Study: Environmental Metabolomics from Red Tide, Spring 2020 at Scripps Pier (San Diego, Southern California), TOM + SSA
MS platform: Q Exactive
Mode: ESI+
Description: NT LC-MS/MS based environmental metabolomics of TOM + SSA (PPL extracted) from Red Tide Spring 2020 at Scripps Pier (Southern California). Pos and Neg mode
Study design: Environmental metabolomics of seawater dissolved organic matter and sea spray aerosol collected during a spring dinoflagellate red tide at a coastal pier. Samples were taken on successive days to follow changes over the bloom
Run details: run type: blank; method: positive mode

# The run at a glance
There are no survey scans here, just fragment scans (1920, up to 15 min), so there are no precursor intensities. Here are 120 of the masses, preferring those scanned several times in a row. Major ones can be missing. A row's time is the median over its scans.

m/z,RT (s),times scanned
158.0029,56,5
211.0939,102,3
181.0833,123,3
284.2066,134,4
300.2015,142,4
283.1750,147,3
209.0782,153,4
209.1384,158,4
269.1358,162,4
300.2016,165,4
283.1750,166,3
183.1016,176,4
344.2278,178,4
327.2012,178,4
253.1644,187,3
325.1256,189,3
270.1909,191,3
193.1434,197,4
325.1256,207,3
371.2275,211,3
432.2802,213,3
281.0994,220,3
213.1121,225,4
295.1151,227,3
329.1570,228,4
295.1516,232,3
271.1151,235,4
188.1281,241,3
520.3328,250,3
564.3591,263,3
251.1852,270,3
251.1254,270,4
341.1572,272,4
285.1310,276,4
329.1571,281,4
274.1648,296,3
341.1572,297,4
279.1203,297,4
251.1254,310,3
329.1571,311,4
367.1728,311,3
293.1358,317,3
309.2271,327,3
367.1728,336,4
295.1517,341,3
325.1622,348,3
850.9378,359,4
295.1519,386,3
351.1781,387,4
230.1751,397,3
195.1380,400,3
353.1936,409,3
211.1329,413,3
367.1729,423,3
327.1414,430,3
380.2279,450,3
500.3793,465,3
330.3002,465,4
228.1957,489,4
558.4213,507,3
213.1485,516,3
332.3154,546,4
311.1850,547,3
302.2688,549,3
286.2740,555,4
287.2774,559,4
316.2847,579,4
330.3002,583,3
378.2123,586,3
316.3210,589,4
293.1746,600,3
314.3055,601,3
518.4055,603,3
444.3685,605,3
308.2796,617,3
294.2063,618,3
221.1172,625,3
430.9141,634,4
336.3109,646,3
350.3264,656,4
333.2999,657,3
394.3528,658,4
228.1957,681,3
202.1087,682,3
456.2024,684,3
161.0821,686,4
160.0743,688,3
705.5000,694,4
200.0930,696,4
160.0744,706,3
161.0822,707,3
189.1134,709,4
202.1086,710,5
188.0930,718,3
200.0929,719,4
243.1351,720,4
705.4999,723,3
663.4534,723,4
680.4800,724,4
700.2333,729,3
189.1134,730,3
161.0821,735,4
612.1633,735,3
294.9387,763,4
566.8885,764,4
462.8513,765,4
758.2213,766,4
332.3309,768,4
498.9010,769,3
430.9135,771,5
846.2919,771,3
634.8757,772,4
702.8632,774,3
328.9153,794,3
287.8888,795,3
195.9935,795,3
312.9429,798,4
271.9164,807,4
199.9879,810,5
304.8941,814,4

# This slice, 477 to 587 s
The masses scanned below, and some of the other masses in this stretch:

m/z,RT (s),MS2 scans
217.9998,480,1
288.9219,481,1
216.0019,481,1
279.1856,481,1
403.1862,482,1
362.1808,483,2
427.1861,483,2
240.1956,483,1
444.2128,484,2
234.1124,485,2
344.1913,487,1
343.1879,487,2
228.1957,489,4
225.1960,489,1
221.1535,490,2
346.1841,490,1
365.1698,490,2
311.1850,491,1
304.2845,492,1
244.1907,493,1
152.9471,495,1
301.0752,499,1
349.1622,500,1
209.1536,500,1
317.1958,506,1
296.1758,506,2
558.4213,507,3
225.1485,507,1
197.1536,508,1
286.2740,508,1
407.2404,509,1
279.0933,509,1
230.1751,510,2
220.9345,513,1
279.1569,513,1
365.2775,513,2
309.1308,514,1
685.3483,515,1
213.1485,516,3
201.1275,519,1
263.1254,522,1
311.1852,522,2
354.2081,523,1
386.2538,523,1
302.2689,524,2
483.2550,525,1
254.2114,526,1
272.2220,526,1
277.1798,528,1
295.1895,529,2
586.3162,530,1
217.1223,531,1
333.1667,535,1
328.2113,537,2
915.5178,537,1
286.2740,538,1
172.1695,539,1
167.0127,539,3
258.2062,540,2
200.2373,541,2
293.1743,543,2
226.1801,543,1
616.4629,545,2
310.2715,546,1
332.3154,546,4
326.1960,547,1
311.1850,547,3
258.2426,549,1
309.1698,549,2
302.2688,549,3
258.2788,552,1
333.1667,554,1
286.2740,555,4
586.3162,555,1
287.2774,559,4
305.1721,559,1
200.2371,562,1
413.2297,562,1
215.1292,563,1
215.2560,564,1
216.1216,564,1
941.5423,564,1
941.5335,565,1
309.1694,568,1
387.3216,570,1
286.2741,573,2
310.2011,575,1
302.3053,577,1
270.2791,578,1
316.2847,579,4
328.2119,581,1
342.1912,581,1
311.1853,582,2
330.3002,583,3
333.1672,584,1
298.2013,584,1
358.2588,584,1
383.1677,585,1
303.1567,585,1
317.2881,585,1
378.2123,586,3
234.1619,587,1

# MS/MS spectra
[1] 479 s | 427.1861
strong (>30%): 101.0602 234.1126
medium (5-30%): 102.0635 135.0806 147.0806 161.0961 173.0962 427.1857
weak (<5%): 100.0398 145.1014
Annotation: [M+H]+ of C23H26N2O6; best candidate, uncertain: CC(C)(c1ccc(OCC2CNC(=O)O2)cc1)c1ccc(OCC2CNC(=O)O2)cc1.
Assigned peaks:
- 427.1857: C23H27N2O6+ (precursor)
- 234.1126: C13H16NO3+
- 173.0962: C12H13O+
- 161.0961: C11H13O+
- 147.0806: C10H11O+
- 135.0806: C9H11O+
- 101.0602: C5H9O2+
- 100.0398: C4H6NO2+
Possible structures for C23H26N2O6 [M+H]+ (probability):
- CC(C)(c1ccc(OCC2CNC(=O)O2)cc1)c1ccc(OCC2CNC(=O)O2)cc1: 0.52
- CC(C)(c1ccc(OCC2COC(=N)O2)cc1)c1ccc(OCC2COC(=N)O2)cc1 (in silico): 0.03
- not listed: 0.45

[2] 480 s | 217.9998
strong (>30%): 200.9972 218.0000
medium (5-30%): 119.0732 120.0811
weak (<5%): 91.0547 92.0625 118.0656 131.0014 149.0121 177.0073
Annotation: Tentative composition C8H11BrNO+. The selected precursor is its M+2 isotope peak.

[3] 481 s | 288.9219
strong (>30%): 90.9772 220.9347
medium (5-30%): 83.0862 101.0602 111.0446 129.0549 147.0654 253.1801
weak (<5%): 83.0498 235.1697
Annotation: Low-mass fragments fit 83.0862 C6H11+.

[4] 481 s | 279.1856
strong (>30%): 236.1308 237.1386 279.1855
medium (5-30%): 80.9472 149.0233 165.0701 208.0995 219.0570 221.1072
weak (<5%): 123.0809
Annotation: Ion C19H23N2+, likely [M+H]+ of C19H22N2; structure open.
Assigned peaks:
- 279.1855: C19H23N2+ (precursor)
- 237.1386: C16H17N2+ loss of C3H6
- 236.1308: C16H16N2+•
- 221.1072: C15H13N2+ loss of C4H10
- 208.0995: C14H12N2+•
- 165.0701: C13H9+
Possible structures for C19H22N2 [M+H]+ (probability):
- CCN(c1ccc(-c2cc3ccccc3[nH]2)cc1)C(C)C (in silico): 0.10
- not listed: 0.90

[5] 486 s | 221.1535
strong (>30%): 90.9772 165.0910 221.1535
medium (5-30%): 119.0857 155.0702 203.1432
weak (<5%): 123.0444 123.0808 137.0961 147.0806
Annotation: Ion C14H21O2+, likely [M+H]+ of C14H20O2; structure open.

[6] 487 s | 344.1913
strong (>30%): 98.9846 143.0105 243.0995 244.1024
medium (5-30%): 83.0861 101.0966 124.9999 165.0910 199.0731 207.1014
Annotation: Tentative composition C14H32O7P+. The selected precursor is its M+1 isotope peak.

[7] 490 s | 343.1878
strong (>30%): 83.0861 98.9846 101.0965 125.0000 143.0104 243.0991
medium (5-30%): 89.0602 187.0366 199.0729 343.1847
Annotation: [M+H]+ of C14H31O7P; best candidate, uncertain: bis(2-butoxyethyl) 2-hydroxyethyl phosphate, CCCCOCCOP(=O)(OCCO)OCCOCCCC.
Assigned peaks:
- 243.0991: C8H20O6P+
- 199.0729: C6H16O5P+
- 187.0366: C4H12O6P+
- 143.0104: C2H8O5P+
- 125.0000: C2H6O4P+
- 101.0965: C6H13O+
- 98.9846: H4O4P+
- 89.0602: C4H9O2+
- 83.0861: C6H11+
Possible structures for C14H31O7P [M+H]+ (probability):
- bis(2-butoxyethyl) 2-hydroxyethyl phosphate, CCCCOCCOP(=O)(OCCO)OCCOCCCC: 0.63
- CCCCOCCOCCOP(=O)(O)OCCOCCCC (in silico): 0.05
- not listed: 0.32

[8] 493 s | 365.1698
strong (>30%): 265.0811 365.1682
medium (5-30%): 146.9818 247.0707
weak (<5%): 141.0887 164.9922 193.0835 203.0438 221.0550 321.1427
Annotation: Comes out with scan 7, and together they fit one molecule, C14H31O7P, as [M+H]+ there and [M+Na]+ here. Going by this scan only: Ranked ion formulas (unconfirmed): C14H31NaO7P+, score 0.35.

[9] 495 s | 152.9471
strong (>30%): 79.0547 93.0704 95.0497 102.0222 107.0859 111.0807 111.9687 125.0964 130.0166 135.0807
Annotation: Unknown.

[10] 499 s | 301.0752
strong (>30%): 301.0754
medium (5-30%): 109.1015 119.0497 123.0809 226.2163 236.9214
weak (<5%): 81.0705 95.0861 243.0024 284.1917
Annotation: Tentative composition C18H15NaOP+. Another ion of the same compound would help confirm this.

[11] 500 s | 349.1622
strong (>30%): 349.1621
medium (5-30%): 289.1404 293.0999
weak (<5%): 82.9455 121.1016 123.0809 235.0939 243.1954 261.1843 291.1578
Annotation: Tentative composition C17H26NaO6+.
Assigned peaks:
- 349.1621: C17H26NaO6+ (precursor)
- 293.0999: C13H18NaO6+ loss of C4H8
- 291.1578: C15H24NaO4+ loss of C2H2O2
- 261.1843: C15H26NaO2+ loss of C2O4
- 235.0939: C11H16NaO4+
- 123.0809: C8H11O+
- 121.1016: C9H13+

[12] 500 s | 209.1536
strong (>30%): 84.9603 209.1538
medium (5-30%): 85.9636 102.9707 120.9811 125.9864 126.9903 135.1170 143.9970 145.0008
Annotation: Ion formula C13H21O2+; adduct and structure open. This scan alone may not settle the call.

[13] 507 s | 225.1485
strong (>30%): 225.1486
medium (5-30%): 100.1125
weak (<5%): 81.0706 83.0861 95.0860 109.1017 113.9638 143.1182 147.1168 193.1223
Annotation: Ion C13H21O3+, likely [M+H]+ of C13H20O3; structure open.

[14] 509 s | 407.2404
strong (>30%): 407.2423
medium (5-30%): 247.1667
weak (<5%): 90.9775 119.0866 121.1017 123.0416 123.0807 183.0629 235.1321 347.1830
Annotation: Ion C21H36NaO6+, likely [M+Na]+ of C21H36O6; structure open.
Assigned peaks:
- 407.2423: C21H36NaO6+ (precursor)
- 347.1830: C18H28NaO5+ loss of C3H8O
- 247.1667: C14H24NaO2+
- 235.1321: C12H20NaO3+
- 183.0629: C7H12NaO4+
- 123.0807: C8H11O+
- 123.0416: C5H8NaO2+
- 121.1017: C9H13+
- 119.0866: C9H11+

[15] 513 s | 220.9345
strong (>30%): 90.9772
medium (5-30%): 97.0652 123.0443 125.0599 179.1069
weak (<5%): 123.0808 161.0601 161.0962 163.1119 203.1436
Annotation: No confident match or formula.

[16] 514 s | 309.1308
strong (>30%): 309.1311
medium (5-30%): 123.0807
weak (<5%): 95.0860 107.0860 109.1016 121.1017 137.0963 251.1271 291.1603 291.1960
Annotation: Tentative composition C14H22NaO6+. This scan alone may not settle the call.
Assigned peaks:
- 309.1311: C14H22NaO6+ (precursor)
- 251.1271: C12H20NaO4+ loss of C2H2O2
- 137.0963: C9H13O+
- 123.0807: C8H11O+
- 121.1017: C9H13+
- 109.1016: C8H13+
- 107.0860: C8H11+
- 95.0860: C7H11+

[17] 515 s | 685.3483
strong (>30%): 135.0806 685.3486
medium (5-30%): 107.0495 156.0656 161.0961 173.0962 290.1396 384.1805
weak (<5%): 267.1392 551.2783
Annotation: Ion C40H49N2O8+, likely [M+H]+ of C40H48N2O8; structure open.
Assigned peaks:
- 685.3486: C40H49N2O8+ (precursor)
- 551.2783: C31H39N2O7+
- 384.1805: C22H26NO5+
- 290.1396: C16H20NO4+
- 173.0962: C12H13O+
- 161.0961: C11H13O+
- 156.0656: C7H10NO3+
- 135.0806: C9H11O+
- 107.0495: C7H7O+
Possible structures for C40H48N2O8 [M+H]+ (probability):
- CC(C)(c1ccc(O)cc1)c1ccc(OCC(O)CNC(=O)CCC(=O)NCC(O)COc2ccc(C(C)(C)c3ccc(O)cc3)cc2)cc1 (in silico): 0.22
- not listed: 0.78

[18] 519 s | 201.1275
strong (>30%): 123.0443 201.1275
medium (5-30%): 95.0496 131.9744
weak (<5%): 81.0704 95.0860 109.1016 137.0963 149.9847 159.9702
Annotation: Tentative composition C14H17O+.

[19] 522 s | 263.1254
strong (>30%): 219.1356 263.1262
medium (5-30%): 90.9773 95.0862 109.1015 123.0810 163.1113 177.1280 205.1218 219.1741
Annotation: Ion C13H20NaO4+, likely [M+Na]+ of C13H20O4; structure open.
Assigned peaks:
- 263.1262: C13H20NaO4+ (precursor)
- 219.1356: C12H20NaO2+ loss of CO2
- 177.1280: C12H17O+ loss of CH3NaO3
- 123.0810: C8H11O+
- 109.1015: C8H13+
- 95.0862: C7H11+

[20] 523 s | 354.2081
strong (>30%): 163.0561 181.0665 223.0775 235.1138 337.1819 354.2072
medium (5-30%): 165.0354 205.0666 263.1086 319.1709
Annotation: Mass differences fit NH3 to 337.1819.

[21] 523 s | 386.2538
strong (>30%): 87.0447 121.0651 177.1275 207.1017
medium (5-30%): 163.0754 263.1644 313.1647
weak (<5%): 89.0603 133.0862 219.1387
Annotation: Likely Cc1cc(CCC(=O)OCCOCCOCCO)cc(C(C)(C)C)c1O (C20H32O6, [M+NH4]+).
Assigned peaks:
- 313.1647: C16H25O6+ (piece *c1cc(CCC(=O)OCCOCCOCCO)cc(C)c1O)
- 207.1017: C12H15O3+
- 177.1275: C12H17O+ (piece *Cc1cc(C)c(O)c(C(C)(C)C)c1)
- 163.0754: C10H11O2+
- 121.0651: C8H9O+
- 87.0447: C4H7O2+
Possible structures for C20H32O6 [M+NH4]+ (probability):
- Cc1cc(CCC(=O)OCCOCCOCCO)cc(C(C)(C)C)c1O: 0.80
- not listed: 0.20

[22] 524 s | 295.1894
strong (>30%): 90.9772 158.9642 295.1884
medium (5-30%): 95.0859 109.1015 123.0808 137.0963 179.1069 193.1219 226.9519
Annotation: Low-mass fragments fit 137.0963 C9H13O+, 123.0808 C8H11O+, 109.1015 C8H13+, 95.0859 C7H11+.

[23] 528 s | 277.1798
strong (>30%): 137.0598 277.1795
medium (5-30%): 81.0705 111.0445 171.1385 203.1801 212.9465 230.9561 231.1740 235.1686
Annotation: Ion formula C17H25O3+; adduct and structure open. This scan alone may not settle the call.
Assigned peaks:
- 277.1795: C17H25O3+ (precursor)
- 203.1801: C15H23+ loss of C2H2O3
- 171.1385: C10H19O2+
- 137.0598: C8H9O2+
- 111.0445: C6H7O2+
- 81.0705: C6H9+
Possible structures for C17H24O3 [M+H]+ (probability):
- (3-formyl-7,11-dimethyldodeca-1,3,6,10-tetraenyl) acetate, CC(=O)OC=CC(C=O)=CCC=C(C)CCC=C(C)C: 0.06
- shogaol, CCCCCC=CC(=O)CCc1ccc(O)c(OC)c1: 0.05
- not listed: 0.89

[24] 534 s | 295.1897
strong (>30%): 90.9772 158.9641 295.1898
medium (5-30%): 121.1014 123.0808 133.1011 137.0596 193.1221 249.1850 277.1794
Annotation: Ion formula C17H27O4+; adduct and structure open. This scan alone may not settle the call.

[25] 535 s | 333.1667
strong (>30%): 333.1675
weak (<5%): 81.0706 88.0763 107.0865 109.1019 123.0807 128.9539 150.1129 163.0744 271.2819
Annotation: Ion formula C17H26NaO5+; adduct and structure open. Another ion of the same compound would help confirm this.

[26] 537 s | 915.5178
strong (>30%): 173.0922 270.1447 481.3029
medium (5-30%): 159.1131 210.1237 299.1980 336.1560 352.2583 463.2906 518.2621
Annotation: Low-mass fragments fit 173.0922 C7H13N2O3+, 159.1131 C7H15N2O2+.

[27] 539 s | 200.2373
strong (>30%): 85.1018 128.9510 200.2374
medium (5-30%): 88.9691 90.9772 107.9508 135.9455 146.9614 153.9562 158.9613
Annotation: Ion formula C13H30N+; adduct and structure open.

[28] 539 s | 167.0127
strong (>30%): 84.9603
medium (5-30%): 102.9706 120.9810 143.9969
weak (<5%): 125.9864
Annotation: Likely inorganic or metal-containing ion.

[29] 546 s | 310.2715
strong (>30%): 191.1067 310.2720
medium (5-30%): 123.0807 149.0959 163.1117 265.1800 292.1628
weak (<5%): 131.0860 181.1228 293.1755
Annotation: Ion formula C17H37NNaO2+; adduct and structure open. Another ion of the same compound would help confirm this.

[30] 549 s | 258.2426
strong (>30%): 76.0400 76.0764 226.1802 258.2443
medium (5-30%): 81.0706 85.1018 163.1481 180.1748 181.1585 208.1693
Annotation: Ion formula C15H32NO2+; adduct and structure open.
Assigned peaks:
- 258.2443: C15H32NO2+ (precursor)
- 181.1585: C12H21O+
- 180.1748: C12H22N+
- 163.1481: C12H19+
- 85.1018: C6H13+
- 81.0706: C6H9+
- 76.0764: C3H10NO+
- 76.0400: C2H6NO2+

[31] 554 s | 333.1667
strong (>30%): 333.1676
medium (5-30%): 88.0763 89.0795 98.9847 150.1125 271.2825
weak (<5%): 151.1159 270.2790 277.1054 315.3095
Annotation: Tentative composition C17H26NaO5+. Another ion of the same compound would help confirm this.

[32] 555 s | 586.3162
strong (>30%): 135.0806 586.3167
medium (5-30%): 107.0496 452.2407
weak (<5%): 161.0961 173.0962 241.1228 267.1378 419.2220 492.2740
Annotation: [M+NH4]+ of C36H40O6; best candidate, uncertain: CC(C)(c1ccc(O)cc1)c1ccc(OCC(O)COc2ccc(C(C)(C)c3ccc(OCC4CO4)cc3)cc2)cc1.
Assigned peaks:
- 586.3167: C36H44NO6+ (precursor)
- 419.2220: C27H31O4+
- 135.0806: C9H11O+
- 107.0496: C7H7O+
Possible structures for C36H40O6 [M+NH4]+ (probability):
- CC(C)(c1ccc(O)cc1)c1ccc(OCC(O)COc2ccc(C(C)(C)c3ccc(OCC4CO4)cc3)cc2)cc1: 0.54
- CC1(C)c2ccc(cc2)OCC(O)COc2ccc(cc2)C(C)(C)c2ccc(cc2)OCC(O)COc2ccc1cc2: 0.12
- not listed: 0.34

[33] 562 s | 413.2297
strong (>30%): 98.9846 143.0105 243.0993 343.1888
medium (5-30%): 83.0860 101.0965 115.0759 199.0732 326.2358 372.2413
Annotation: Ion C18H38O8P+, likely [M+H]+ of C18H37O8P; structure open.
Assigned peaks:
- 343.1888: C14H32O7P+ loss of C4H6O
- 243.0993: C8H20O6P+
- 199.0732: C6H16O5P+
- 143.0105: C2H8O5P+
- 115.0759: C6H11O2+
- 101.0965: C6H13O+
- 98.9846: H4O4P+
- 83.0860: C6H11+

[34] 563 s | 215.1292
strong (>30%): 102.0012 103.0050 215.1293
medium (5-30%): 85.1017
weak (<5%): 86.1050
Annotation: Likely Octhilinone, CCCCCCCCn1sccc1=O (C11H19NOS, [M+H]+). The selected precursor is its M+1 isotope peak.

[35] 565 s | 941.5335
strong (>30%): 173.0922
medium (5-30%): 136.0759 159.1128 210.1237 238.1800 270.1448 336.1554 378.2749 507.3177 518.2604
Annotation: Low-mass fragments fit 173.0922 C7H13N2O3+, 136.0759 C8H10NO+.

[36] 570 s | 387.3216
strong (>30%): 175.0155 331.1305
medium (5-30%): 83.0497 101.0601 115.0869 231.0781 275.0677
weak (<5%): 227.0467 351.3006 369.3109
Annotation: Ion formula C21H43N2O4+; adduct and structure open. Some main peaks are unassigned, so the spectrum may be mixed.

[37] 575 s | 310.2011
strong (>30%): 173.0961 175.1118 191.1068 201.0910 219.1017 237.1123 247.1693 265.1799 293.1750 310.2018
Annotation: Ion C17H28NO4+, likely [M+NH4]+ of C17H24O4; structure open.
Assigned peaks:
- 310.2018: C17H28NO4+ (precursor)
- 293.1750: C17H25O4+ loss of NH3
- 265.1799: C16H25O3+ loss of CH3NO
- 247.1693: C16H23O2+ loss of CH5NO2
- 237.1123: C13H17O4+ loss of C4H11N
- 191.1068: C12H15O2+
- 175.1118: C12H15O+

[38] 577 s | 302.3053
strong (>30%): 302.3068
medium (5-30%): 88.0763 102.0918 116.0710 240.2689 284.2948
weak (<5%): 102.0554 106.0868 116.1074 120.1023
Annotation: Ion formula C18H40NO2+; adduct and structure open.
Assigned peaks:
- 302.3068: C18H40NO2+ (precursor)
- 284.2948: C18H38NO+ loss of H2O
- 240.2689: C16H34N+ loss of C2H6O2

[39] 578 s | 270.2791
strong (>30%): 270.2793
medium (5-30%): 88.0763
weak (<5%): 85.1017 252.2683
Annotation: Ion C17H36NO+, likely [M+H]+ of C17H35NO; structure open.
Assigned peaks:
- 270.2793: C17H36NO+ (precursor)
- 88.0763: C4H10NO+
- 85.1017: C6H13+
Possible structures for C17H35NO [M+H]+ (probability):
- Capsi-amide, CC(=O)NCCCCCCCCCCCCC(C)C: 0.28
- not listed: 0.72

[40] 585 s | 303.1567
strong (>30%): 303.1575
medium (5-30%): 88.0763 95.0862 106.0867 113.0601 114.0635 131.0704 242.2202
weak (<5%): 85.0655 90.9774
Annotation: Ion C16H24NaO4+, likely [M+Na]+ of C16H24O4; structure open.

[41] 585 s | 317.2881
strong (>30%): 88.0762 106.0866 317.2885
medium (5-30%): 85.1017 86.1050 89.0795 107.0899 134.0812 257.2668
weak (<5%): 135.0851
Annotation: [M+H]+ of C18H37NO3; a weak lead is N,N-bis(2-hydroxyethyl)tetradecanamide, CCCCCCCCCCCCCC(=O)N(CCO)CCO or something close to it. The selected precursor is its M+1 isotope peak.

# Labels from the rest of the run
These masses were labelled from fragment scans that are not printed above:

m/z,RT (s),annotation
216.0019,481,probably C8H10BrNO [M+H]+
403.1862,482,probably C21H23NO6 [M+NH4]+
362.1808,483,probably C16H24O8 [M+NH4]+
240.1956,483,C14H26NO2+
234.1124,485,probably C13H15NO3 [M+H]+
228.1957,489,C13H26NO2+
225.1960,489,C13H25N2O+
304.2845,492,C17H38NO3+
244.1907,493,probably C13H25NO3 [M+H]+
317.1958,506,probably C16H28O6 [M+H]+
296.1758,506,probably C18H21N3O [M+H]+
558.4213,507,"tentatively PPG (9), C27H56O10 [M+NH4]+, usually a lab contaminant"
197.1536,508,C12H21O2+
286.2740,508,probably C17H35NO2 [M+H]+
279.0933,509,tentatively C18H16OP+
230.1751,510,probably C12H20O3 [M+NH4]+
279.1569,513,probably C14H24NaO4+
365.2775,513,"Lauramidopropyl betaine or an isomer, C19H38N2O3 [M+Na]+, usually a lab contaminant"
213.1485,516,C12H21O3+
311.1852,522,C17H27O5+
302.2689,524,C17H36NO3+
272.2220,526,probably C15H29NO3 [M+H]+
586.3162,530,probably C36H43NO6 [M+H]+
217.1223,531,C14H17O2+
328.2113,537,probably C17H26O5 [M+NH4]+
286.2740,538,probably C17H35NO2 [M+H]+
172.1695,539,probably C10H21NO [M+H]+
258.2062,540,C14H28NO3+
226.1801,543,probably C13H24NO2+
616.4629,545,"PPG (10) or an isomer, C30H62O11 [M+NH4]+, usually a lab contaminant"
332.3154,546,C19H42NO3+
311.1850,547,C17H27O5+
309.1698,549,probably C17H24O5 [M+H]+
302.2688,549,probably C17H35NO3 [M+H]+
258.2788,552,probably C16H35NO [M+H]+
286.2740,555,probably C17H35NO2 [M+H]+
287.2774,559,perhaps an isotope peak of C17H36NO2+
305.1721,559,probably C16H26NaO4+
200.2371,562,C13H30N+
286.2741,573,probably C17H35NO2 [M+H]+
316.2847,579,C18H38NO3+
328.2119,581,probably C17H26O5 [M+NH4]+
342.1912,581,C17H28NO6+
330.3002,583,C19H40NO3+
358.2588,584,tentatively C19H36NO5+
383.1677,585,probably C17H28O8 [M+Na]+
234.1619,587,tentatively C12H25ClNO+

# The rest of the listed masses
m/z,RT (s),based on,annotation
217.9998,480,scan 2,perhaps an isotope peak of C8H11BrNO+
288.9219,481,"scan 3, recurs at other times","unassigned (perhaps background, or a peak's tail)"
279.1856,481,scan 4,probably C19H22N2 [M+H]+
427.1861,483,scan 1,"tentatively CC(C)(c1ccc(OCC2CNC(=O)O2)cc1)c1ccc(OCC2CNC(=O)O2)cc1, C23H26N2O6 [M+H]+, usually a lab contaminant"
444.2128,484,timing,"probably [M+NH4]+ of the molecule that gives 427.1861 (C23H26N2O6), usually a lab contaminant"
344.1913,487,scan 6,perhaps an isotope peak of C14H32O7P+
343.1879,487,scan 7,"tentatively bis(2-butoxyethyl) 2-hydroxyethyl phosphate, C14H31O7P [M+H]+, usually a lab contaminant"
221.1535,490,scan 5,probably C14H20O2 [M+H]+
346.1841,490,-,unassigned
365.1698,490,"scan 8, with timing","probably [M+Na]+ of the molecule that gives 343.1879 (tentatively bis(2-butoxyethyl) 2-hydroxyethyl phosphate), usually a lab contaminant"
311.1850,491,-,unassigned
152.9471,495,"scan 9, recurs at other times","unassigned (perhaps background, or a peak's tail)"
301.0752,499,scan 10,tentatively C18H15NaOP+
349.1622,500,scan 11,tentatively C17H26NaO6+
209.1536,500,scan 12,probably C13H21O2+
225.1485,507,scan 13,probably C13H20O3 [M+H]+
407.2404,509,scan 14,probably C21H36O6 [M+Na]+
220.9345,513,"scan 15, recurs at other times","unassigned (perhaps background, or a peak's tail)"
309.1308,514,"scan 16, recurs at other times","tentatively C14H22NaO6+ (perhaps background, or a peak's tail)"
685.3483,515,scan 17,probably C40H48N2O8 [M+H]+
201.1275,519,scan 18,tentatively C14H17O+
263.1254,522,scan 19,probably C13H20O4 [M+Na]+
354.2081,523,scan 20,unassigned
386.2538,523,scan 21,"likely Cc1cc(CCC(=O)OCCOCCOCCO)cc(C(C)(C)C)c1O, C20H32O6 [M+NH4]+, usually a lab contaminant"
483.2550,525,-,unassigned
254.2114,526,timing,probably [M+H-H2O]+ of the molecule that gives 272.2220 (C15H29NO3)
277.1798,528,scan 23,probably C17H25O3+
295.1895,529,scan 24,probably C17H27O4+
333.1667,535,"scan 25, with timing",probably [M+Na]+ of the molecule that gives 328.2113 (C17H26O5)
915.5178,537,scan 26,unassigned
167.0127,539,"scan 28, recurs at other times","probably an inorganic or metal-containing ion (perhaps background, or a peak's tail)"
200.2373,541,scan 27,probably C13H30N+
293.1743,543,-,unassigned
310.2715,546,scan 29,probably C17H37NNaO2+
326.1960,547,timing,probably [M+NH4]+ of the molecule that gives 309.1698 (C17H24O5)
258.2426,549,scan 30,C15H32NO2+
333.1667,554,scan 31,tentatively C17H26NaO5+
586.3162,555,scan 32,"tentatively CC(C)(c1ccc(O)cc1)c1ccc(OCC(O)COc2ccc(C(C)(C)c3ccc(OCC4CO4)cc3)cc2)cc1, C36H40O6 [M+NH4]+, usually a lab contaminant"
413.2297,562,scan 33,probably C18H37O8P [M+H]+
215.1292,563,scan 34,perhaps an isotope peak of C11H20NOS+
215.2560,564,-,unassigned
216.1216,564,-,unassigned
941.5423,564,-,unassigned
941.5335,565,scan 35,unassigned
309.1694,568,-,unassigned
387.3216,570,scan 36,probably C21H43N2O4+ (the spectrum may be mixed)
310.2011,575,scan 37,probably C17H24O4 [M+NH4]+
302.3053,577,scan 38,C18H40NO2+
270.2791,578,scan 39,probably C17H35NO [M+H]+
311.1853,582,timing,probably [M+H]+ of the molecule that gives 328.2119 (C17H26O5)
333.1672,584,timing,probably [M+Na]+ of the molecule that gives 328.2119 (C17H26O5)
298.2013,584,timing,probably [M+NH4]+ of the molecule that gives 303.1567 (C16H24O4)
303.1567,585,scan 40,probably C16H24O4 [M+Na]+
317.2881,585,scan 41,perhaps an isotope peak of C18H38NO3+
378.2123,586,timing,probably [M+NH4]+ of the molecule that gives 383.1677 (C17H28O8)

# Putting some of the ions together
- At 483 s, 2 masses probably come from one molecule, tentatively CC(C)(c1ccc(OCC2CNC(=O)O2)cc1)c1ccc(OCC2CNC(=O)O2)cc1 (C23H26N2O6), usually a lab contaminant: 427.1861 [M+H]+ and 444.2128 [M+NH4]+.
- At 487 s, 2 masses probably come from one molecule, tentatively bis(2-butoxyethyl) 2-hydroxyethyl phosphate (C14H31O7P), usually a lab contaminant: 343.1879 [M+H]+ and 365.1698 [M+Na]+.
- At 526 s, 2 masses probably come from one molecule, C15H29NO3: 272.2220 [M+H]+ and 254.2114 [M+H-H2O]+.
- At 537 s, 2 masses probably come from one molecule, C17H26O5: 328.2113 [M+NH4]+ and 333.1667 [M+Na]+.
- At 549 s, 2 masses probably come from one molecule, C17H24O5: 309.1698 [M+H]+ and 326.1960 [M+NH4]+.
- At 581 s, 3 masses probably come from one molecule, C17H26O5: 328.2119 [M+NH4]+, 311.1853 [M+H]+ and 333.1672 [M+Na]+.
- At 585 s, 2 masses probably come from one molecule, C17H28O8: 383.1677 [M+Na]+ and 378.2123 [M+NH4]+.
- At 585 s, 2 masses probably come from one molecule, C16H24O4: 303.1567 [M+Na]+ and 298.2013 [M+NH4]+.